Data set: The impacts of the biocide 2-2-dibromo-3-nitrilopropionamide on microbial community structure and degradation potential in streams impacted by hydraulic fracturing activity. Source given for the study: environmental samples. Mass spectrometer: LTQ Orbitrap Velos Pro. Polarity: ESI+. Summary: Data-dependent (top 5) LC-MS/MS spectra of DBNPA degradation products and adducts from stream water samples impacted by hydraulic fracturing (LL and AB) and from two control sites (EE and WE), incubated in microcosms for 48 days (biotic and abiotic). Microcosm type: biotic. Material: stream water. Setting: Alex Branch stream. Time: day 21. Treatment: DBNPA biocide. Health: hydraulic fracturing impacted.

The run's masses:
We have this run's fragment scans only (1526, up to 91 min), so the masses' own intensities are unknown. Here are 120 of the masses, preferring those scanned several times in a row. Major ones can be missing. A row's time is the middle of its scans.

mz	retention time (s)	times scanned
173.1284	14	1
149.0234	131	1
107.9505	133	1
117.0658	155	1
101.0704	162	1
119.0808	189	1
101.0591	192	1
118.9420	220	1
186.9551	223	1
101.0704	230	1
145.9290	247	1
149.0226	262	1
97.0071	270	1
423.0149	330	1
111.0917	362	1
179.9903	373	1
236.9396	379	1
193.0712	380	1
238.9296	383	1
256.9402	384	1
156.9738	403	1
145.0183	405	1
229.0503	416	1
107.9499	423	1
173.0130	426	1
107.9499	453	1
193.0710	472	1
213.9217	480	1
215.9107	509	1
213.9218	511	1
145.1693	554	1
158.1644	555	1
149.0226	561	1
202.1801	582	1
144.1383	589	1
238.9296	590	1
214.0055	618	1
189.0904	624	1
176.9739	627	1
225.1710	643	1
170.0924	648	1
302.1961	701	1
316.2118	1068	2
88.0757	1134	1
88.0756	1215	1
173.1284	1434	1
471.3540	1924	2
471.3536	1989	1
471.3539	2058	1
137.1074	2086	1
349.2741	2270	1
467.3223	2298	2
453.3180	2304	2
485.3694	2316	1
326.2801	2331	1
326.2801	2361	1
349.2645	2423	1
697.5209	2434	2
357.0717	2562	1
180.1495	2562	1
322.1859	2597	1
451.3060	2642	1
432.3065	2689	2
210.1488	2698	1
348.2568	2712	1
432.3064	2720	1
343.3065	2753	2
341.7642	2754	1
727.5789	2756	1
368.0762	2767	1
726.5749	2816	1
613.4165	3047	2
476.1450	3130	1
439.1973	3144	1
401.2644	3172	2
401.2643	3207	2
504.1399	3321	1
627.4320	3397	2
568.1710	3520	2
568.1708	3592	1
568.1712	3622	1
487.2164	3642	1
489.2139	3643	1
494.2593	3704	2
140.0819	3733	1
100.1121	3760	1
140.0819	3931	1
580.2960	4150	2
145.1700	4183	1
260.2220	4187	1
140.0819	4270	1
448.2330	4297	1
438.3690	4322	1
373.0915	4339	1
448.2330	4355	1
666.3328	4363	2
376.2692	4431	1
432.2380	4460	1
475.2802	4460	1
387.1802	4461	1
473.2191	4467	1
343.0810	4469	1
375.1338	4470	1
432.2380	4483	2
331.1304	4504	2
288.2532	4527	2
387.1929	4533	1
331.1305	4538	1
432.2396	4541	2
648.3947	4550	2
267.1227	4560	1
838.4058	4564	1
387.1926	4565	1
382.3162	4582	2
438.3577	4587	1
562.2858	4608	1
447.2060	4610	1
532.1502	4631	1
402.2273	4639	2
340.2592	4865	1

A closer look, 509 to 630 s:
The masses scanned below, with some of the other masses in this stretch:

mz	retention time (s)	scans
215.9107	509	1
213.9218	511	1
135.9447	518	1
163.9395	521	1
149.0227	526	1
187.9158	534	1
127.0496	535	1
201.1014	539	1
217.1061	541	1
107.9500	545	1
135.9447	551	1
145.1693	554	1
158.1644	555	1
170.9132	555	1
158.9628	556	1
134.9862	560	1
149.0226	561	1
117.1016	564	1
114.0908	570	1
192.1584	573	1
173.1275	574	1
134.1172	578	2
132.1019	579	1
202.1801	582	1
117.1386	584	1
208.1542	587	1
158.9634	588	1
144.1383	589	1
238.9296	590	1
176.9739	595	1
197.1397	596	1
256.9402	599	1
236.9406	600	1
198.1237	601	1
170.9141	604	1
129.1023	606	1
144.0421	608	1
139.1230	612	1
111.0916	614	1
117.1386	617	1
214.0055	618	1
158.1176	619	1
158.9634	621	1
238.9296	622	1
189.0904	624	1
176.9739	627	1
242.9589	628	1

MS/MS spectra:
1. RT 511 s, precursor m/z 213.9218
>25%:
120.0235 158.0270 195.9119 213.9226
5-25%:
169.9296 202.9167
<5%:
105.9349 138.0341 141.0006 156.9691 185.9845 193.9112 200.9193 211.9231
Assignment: C5H3Cl3NO2+; most likely C5H2Cl3NO2 as [M+H]+. No structure assigned. Some main peaks are unassigned, so the spectrum may be mixed.

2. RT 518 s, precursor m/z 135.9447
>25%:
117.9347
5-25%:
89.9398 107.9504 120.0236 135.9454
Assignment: Reads as inorganic or metal-containing ion.

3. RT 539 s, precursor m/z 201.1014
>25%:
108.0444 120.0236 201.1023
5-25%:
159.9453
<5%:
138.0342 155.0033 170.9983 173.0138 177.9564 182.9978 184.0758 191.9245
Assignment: Tentatively 4,4`-Oxydianiline, Nc1ccc(Oc2ccc(N)cc2)cc1 (C12H12N2O, [M+H]+). A better scan would help confirm this.
Candidates for C12H12N2O [M+H]+, with the chance of each: 4,4`-Oxydianiline, Nc1ccc(Oc2ccc(N)cc2)cc1 (0.52); none of these (0.48)
Peaks: 108.0444 C6H6NO+; 184.0758 C12H10NO+; 201.1023 C12H13N2O+ precursor

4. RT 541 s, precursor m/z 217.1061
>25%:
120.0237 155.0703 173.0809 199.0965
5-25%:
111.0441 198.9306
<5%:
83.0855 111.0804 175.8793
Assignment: Ion formula probably C10H17O5+. The call may need more than this one scan.
Candidates, with the chance of each: bis(2-hydroxyethyl) hexanedioate, O=C(CCCCC(=O)OCCO)OCCO as [M+H-H2O]+ (0.09); Lactone G (AA-DEG), O=C1CCCCC(=O)OCCOCCO1 as [M+H]+ (0.09); 6-[2-(2-hydroxyethoxy)ethoxy]-6-oxohexanoic acid, O=C(O)CCCCC(=O)OCCOCCO as [M+H-H2O]+ (0.06); none of these (0.76)
Peaks: 111.0441 C6H7O2+; 111.0804 C7H11O+; 155.0703 C8H11O3+; 173.0809 C8H13O4+; 199.0965 C10H15O4+

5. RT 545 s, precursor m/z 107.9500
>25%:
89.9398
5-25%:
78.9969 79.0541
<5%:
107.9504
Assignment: Precursor loses H2O to 89.9398.

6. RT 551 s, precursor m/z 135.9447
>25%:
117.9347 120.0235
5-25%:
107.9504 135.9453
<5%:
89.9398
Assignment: Reads as inorganic or metal-containing ion.

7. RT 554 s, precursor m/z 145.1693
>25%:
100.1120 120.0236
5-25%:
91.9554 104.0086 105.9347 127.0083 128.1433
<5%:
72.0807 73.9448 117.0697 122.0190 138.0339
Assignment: Precursor loses NH3 to 128.1433, C2H7N to 100.1120. Small ions: 128.1433 C8H18N+, 100.1120 C6H14N+.

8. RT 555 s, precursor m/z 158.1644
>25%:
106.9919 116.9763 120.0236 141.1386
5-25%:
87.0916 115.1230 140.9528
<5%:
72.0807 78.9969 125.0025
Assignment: Ion formula probably C8H20N3+. Some main peaks are unassigned, so the spectrum may be mixed.

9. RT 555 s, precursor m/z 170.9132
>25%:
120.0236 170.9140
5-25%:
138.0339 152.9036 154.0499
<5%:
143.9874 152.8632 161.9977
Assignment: Reads as inorganic or metal-containing ion. A better scan would help confirm this.

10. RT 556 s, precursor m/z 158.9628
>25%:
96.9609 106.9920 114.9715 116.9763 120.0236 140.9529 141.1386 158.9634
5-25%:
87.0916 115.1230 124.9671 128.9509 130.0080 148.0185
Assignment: Reads as salt cluster ion. A better scan would help confirm this.

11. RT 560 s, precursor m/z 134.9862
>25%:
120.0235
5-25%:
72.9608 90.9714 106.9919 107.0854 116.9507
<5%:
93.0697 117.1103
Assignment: Precursor loses CO to 106.9919.

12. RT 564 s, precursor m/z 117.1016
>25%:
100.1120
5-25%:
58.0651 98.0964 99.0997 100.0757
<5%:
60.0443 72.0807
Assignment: C5H13N2O+; most likely C5H12N2O as [M+H]+. No structure assigned. Some main peaks are unassigned, so the spectrum may be mixed.

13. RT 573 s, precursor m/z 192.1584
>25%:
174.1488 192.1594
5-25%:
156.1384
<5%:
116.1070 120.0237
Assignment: [M+H]+ of C9H21NO3; a weak lead is Triisopropanolamine, CC(O)CN(CC(C)O)CC(C)O or something close to it.
Candidates for C9H21NO3 [M+H]+, with the chance of each: Triisopropanolamine, CC(O)CN(CC(C)O)CC(C)O (0.26); none of these (0.74)
Peaks: 156.1384 C9H18NO+; 174.1488 C9H20NO2+; 192.1594 C9H22NO3+ precursor

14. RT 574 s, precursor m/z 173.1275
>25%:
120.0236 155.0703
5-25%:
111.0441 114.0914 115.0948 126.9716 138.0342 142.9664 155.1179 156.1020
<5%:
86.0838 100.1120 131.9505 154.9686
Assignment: Ion formula probably C8H17N2O2+. Some main peaks are unassigned, so the spectrum may be mixed.

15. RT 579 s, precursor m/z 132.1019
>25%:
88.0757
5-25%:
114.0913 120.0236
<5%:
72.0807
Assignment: C6H14NO2+; most likely C6H13NO2 as [M+H]+. No structure assigned.
Candidates for C6H13NO2 [M+H]+, with the chance of each: 4-(2-Hydroxyethyl)morpholine, OCCN1CCOCC1 (0.42); none of these (0.58)
Peaks: 88.0757 C4H10NO+; 114.0913 C6H12NO+

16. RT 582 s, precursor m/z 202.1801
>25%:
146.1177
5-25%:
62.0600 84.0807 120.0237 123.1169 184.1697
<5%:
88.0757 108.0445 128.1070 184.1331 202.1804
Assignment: [M+H]+ of C11H23NO2; a weak lead is 4-Hydroxy-1-(2-hydroxyethyl)-2,2,6,6-tetramethylpiperidine, CC1(C)CC(O)CC(C)(C)N1CCO or something close to it.
Candidates for C11H23NO2 [M+H]+, with the chance of each: 4-Hydroxy-1-(2-hydroxyethyl)-2,2,6,6-tetramethylpiperidine, CC1(C)CC(O)CC(C)(C)N1CCO (0.36); 1-(1-hydroxyethyl)-2,2,6,6-tetramethylpiperidin-4-ol, CC(O)N1C(C)(C)CC(O)CC1(C)C (0.06); 1-(2-hydroxyethyl)-2,2,5,5-tetramethylpiperidin-4-ol, CC1(C)CN(CCO)C(C)(C)CC1O (0.05); none of these (0.53)
Peaks: 62.0600 C2H8NO+; 84.0807 C5H10N+; 123.1169 C9H15+; 146.1177 C7H16NO2+; 184.1697 C11H22NO+; 202.1804 C11H24NO2+ precursor

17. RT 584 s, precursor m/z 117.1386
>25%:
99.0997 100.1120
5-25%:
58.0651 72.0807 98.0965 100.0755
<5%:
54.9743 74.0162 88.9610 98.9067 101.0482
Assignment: C6H17N2+; most likely C6H16N2 as [M+H]+. No structure assigned. Some main peaks are unassigned, so the spectrum may be mixed.

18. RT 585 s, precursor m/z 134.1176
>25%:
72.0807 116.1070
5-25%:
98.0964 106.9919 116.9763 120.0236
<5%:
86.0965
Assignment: C6H16NO2+; most likely C6H15NO2 as [M+H]+. No structure assigned.
Peaks: 72.0807 C4H10N+; 98.0964 C6H12N+; 116.1070 C6H14NO+

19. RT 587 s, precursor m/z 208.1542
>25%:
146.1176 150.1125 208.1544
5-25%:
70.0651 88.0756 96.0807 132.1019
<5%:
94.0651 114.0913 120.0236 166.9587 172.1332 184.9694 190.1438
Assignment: C9H22NO4+; most likely C9H21NO4 as [M+H]+. No structure assigned.
Peaks: 70.0651 C4H8N+; 88.0756 C4H10NO+; 96.0807 C6H10N+; 114.0913 C6H12NO+; 132.1019 C6H14NO2+; 146.1176 C7H16NO2+; 150.1125 C6H16NO3+; 208.1544 C9H22NO4+ precursor

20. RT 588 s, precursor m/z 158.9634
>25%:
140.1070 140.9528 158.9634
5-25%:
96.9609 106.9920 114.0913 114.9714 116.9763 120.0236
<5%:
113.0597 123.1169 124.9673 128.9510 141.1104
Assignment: Reads as salt cluster ion. A better scan would help confirm this.

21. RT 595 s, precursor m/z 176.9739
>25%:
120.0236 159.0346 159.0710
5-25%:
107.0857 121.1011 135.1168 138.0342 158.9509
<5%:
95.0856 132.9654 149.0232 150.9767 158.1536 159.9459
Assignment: No annotation.

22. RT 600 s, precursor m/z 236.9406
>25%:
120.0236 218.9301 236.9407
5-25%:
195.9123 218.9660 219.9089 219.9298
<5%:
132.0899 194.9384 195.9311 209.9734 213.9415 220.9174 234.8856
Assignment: Reads as inorganic or metal-containing ion.

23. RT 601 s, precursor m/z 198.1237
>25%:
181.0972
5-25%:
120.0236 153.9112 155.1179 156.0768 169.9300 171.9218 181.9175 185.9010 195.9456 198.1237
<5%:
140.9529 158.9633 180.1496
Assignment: C9H16N3O2+; most likely C9H15N3O2 as [M+H]+. No structure assigned.
Peaks: 155.1179 C8H15N2O+; 156.0768 C6H10N3O2+; 181.0972 C9H13N2O2+; 198.1237 C9H16N3O2+ precursor

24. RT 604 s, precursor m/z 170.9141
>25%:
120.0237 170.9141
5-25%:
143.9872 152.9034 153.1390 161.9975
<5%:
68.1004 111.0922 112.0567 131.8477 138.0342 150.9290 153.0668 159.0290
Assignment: Reads as inorganic or metal-containing ion. A better scan would help confirm this.

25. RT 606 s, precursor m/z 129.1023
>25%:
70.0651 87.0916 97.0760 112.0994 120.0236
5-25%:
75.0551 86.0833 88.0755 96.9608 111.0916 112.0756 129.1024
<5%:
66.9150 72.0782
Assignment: C6H13N2O+; most likely C6H12N2O as [M+H]+. No structure assigned.
Peaks: 70.0651 C4H8N+; 75.0551 C2H7N2O+; 87.0916 C4H11N2+; 88.0755 C4H10NO+; 97.0760 C5H9N2+; 111.0916 C6H11N2+; 112.0756 C6H10NO+; 129.1024 C6H13N2O+ precursor

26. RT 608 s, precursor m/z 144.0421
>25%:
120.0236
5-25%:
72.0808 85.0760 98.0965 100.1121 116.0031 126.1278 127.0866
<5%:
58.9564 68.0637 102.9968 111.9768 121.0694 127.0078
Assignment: No confident match or formula.

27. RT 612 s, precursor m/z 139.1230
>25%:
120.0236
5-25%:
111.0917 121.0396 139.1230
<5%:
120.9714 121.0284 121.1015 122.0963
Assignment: Ion formula probably C8H15N2+. The call may need more than this one scan. Some main peaks are unassigned, so the spectrum may be mixed.

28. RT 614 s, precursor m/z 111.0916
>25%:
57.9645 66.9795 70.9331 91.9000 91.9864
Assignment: Ion formula probably C6H11N2+. Some main peaks are unassigned, so the spectrum may be mixed.

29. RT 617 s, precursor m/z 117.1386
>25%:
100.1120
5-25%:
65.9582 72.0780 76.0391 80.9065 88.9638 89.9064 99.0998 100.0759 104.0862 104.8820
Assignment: C6H17N2+; most likely C6H16N2 as [M+H]+. No structure assigned. A better scan would help confirm this.
Peaks: 100.1120 C6H14N+

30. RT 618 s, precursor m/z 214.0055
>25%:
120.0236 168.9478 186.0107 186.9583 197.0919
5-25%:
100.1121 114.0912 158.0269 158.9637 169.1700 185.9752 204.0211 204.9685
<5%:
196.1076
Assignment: Precursor loses CO to 186.0107, C2H7N to 168.9478.

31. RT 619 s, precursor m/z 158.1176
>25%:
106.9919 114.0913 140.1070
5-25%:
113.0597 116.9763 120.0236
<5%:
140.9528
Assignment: C8H16NO2+; most likely C8H15NO2 as [M+H]+. No structure assigned.
Peaks: 113.0597 C6H9O2+; 114.0913 C6H12NO+; 140.1070 C8H14NO+

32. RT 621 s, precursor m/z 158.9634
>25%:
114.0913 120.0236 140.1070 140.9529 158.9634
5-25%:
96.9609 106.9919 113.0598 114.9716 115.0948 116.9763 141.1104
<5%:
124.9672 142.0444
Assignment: Reads as salt cluster ion. A better scan would help confirm this.

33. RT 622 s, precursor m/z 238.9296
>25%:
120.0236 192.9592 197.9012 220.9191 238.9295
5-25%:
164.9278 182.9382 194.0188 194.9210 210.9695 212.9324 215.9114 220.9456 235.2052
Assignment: Reads as inorganic or metal-containing ion.

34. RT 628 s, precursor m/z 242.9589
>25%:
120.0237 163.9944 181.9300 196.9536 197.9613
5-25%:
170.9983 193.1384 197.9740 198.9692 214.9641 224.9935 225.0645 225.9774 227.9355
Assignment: Reads as iron adduct ion (FeC7H7O6+).

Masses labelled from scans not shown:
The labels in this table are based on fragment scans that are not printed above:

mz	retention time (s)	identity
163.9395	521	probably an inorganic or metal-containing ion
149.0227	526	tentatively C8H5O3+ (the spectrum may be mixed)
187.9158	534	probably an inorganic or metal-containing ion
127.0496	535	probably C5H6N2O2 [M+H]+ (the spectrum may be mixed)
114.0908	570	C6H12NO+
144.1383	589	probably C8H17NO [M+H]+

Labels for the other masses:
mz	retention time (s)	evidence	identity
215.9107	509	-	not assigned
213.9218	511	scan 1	probably C5H2Cl3NO2 [M+H]+ (the spectrum may be mixed)
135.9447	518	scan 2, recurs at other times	probably an inorganic or metal-containing ion (perhaps background, or a peak's tail)
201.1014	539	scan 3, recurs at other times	tentatively 4,4`-Oxydianiline, C12H12N2O [M+H]+, usually a lab contaminant (perhaps background, or a peak's tail)
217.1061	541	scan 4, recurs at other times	tentatively C10H17O5+ (perhaps background, or a peak's tail)
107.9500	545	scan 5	not assigned
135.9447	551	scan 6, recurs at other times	probably an inorganic or metal-containing ion (perhaps background, or a peak's tail)
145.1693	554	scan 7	not assigned
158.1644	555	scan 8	tentatively C8H20N3+ (the spectrum may be mixed)
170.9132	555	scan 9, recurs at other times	probably an inorganic or metal-containing ion (perhaps background, or a peak's tail)
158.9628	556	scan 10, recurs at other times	probably a salt cluster ion (perhaps background, or a peak's tail)
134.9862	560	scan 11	not assigned
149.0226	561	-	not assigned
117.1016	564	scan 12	probably C5H12N2O [M+H]+ (the spectrum may be mixed)
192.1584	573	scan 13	tentatively Triisopropanolamine or an isomer, C9H21NO3 [M+H]+, usually a lab contaminant
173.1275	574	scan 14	tentatively C8H17N2O2+ (the spectrum may be mixed)
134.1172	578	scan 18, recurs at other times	probably C6H15NO2 [M+H]+ (perhaps background, or a peak's tail)
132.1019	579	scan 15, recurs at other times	probably C6H13NO2 [M+H]+ (perhaps background, or a peak's tail)
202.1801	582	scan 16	tentatively 4-Hydroxy-1-(2-hydroxyethyl)-2,2,6,6-tetramethylpiperidine or an isomer, C11H23NO2 [M+H]+, usually a lab contaminant
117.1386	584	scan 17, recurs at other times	probably C6H16N2 [M+H]+ (the spectrum may be mixed) (perhaps background, or a peak's tail)
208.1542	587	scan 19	probably C9H21NO4 [M+H]+
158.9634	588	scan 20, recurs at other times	probably a salt cluster ion (perhaps background, or a peak's tail)
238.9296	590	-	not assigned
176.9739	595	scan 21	not assigned
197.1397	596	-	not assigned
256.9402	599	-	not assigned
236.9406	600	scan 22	probably an inorganic or metal-containing ion
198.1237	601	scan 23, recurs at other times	probably C9H15N3O2 [M+H]+ (perhaps background, or a peak's tail)
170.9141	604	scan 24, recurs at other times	probably an inorganic or metal-containing ion (perhaps background, or a peak's tail)
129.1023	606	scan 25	probably C6H12N2O [M+H]+
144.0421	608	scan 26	not assigned
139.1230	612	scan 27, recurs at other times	tentatively C8H15N2+ (the spectrum may be mixed) (perhaps background, or a peak's tail)
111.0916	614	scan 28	tentatively C6H11N2+ (the spectrum may be mixed)
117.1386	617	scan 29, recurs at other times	probably C6H16N2 [M+H]+ (perhaps background, or a peak's tail)
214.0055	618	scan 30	not assigned
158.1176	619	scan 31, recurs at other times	probably C8H15NO2 [M+H]+ (perhaps background, or a peak's tail)
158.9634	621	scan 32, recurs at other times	probably a salt cluster ion (perhaps background, or a peak's tail)
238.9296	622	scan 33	probably an inorganic or metal-containing ion
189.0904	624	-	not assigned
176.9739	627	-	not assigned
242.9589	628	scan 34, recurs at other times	probably an iron adduct ion (perhaps background, or a peak's tail)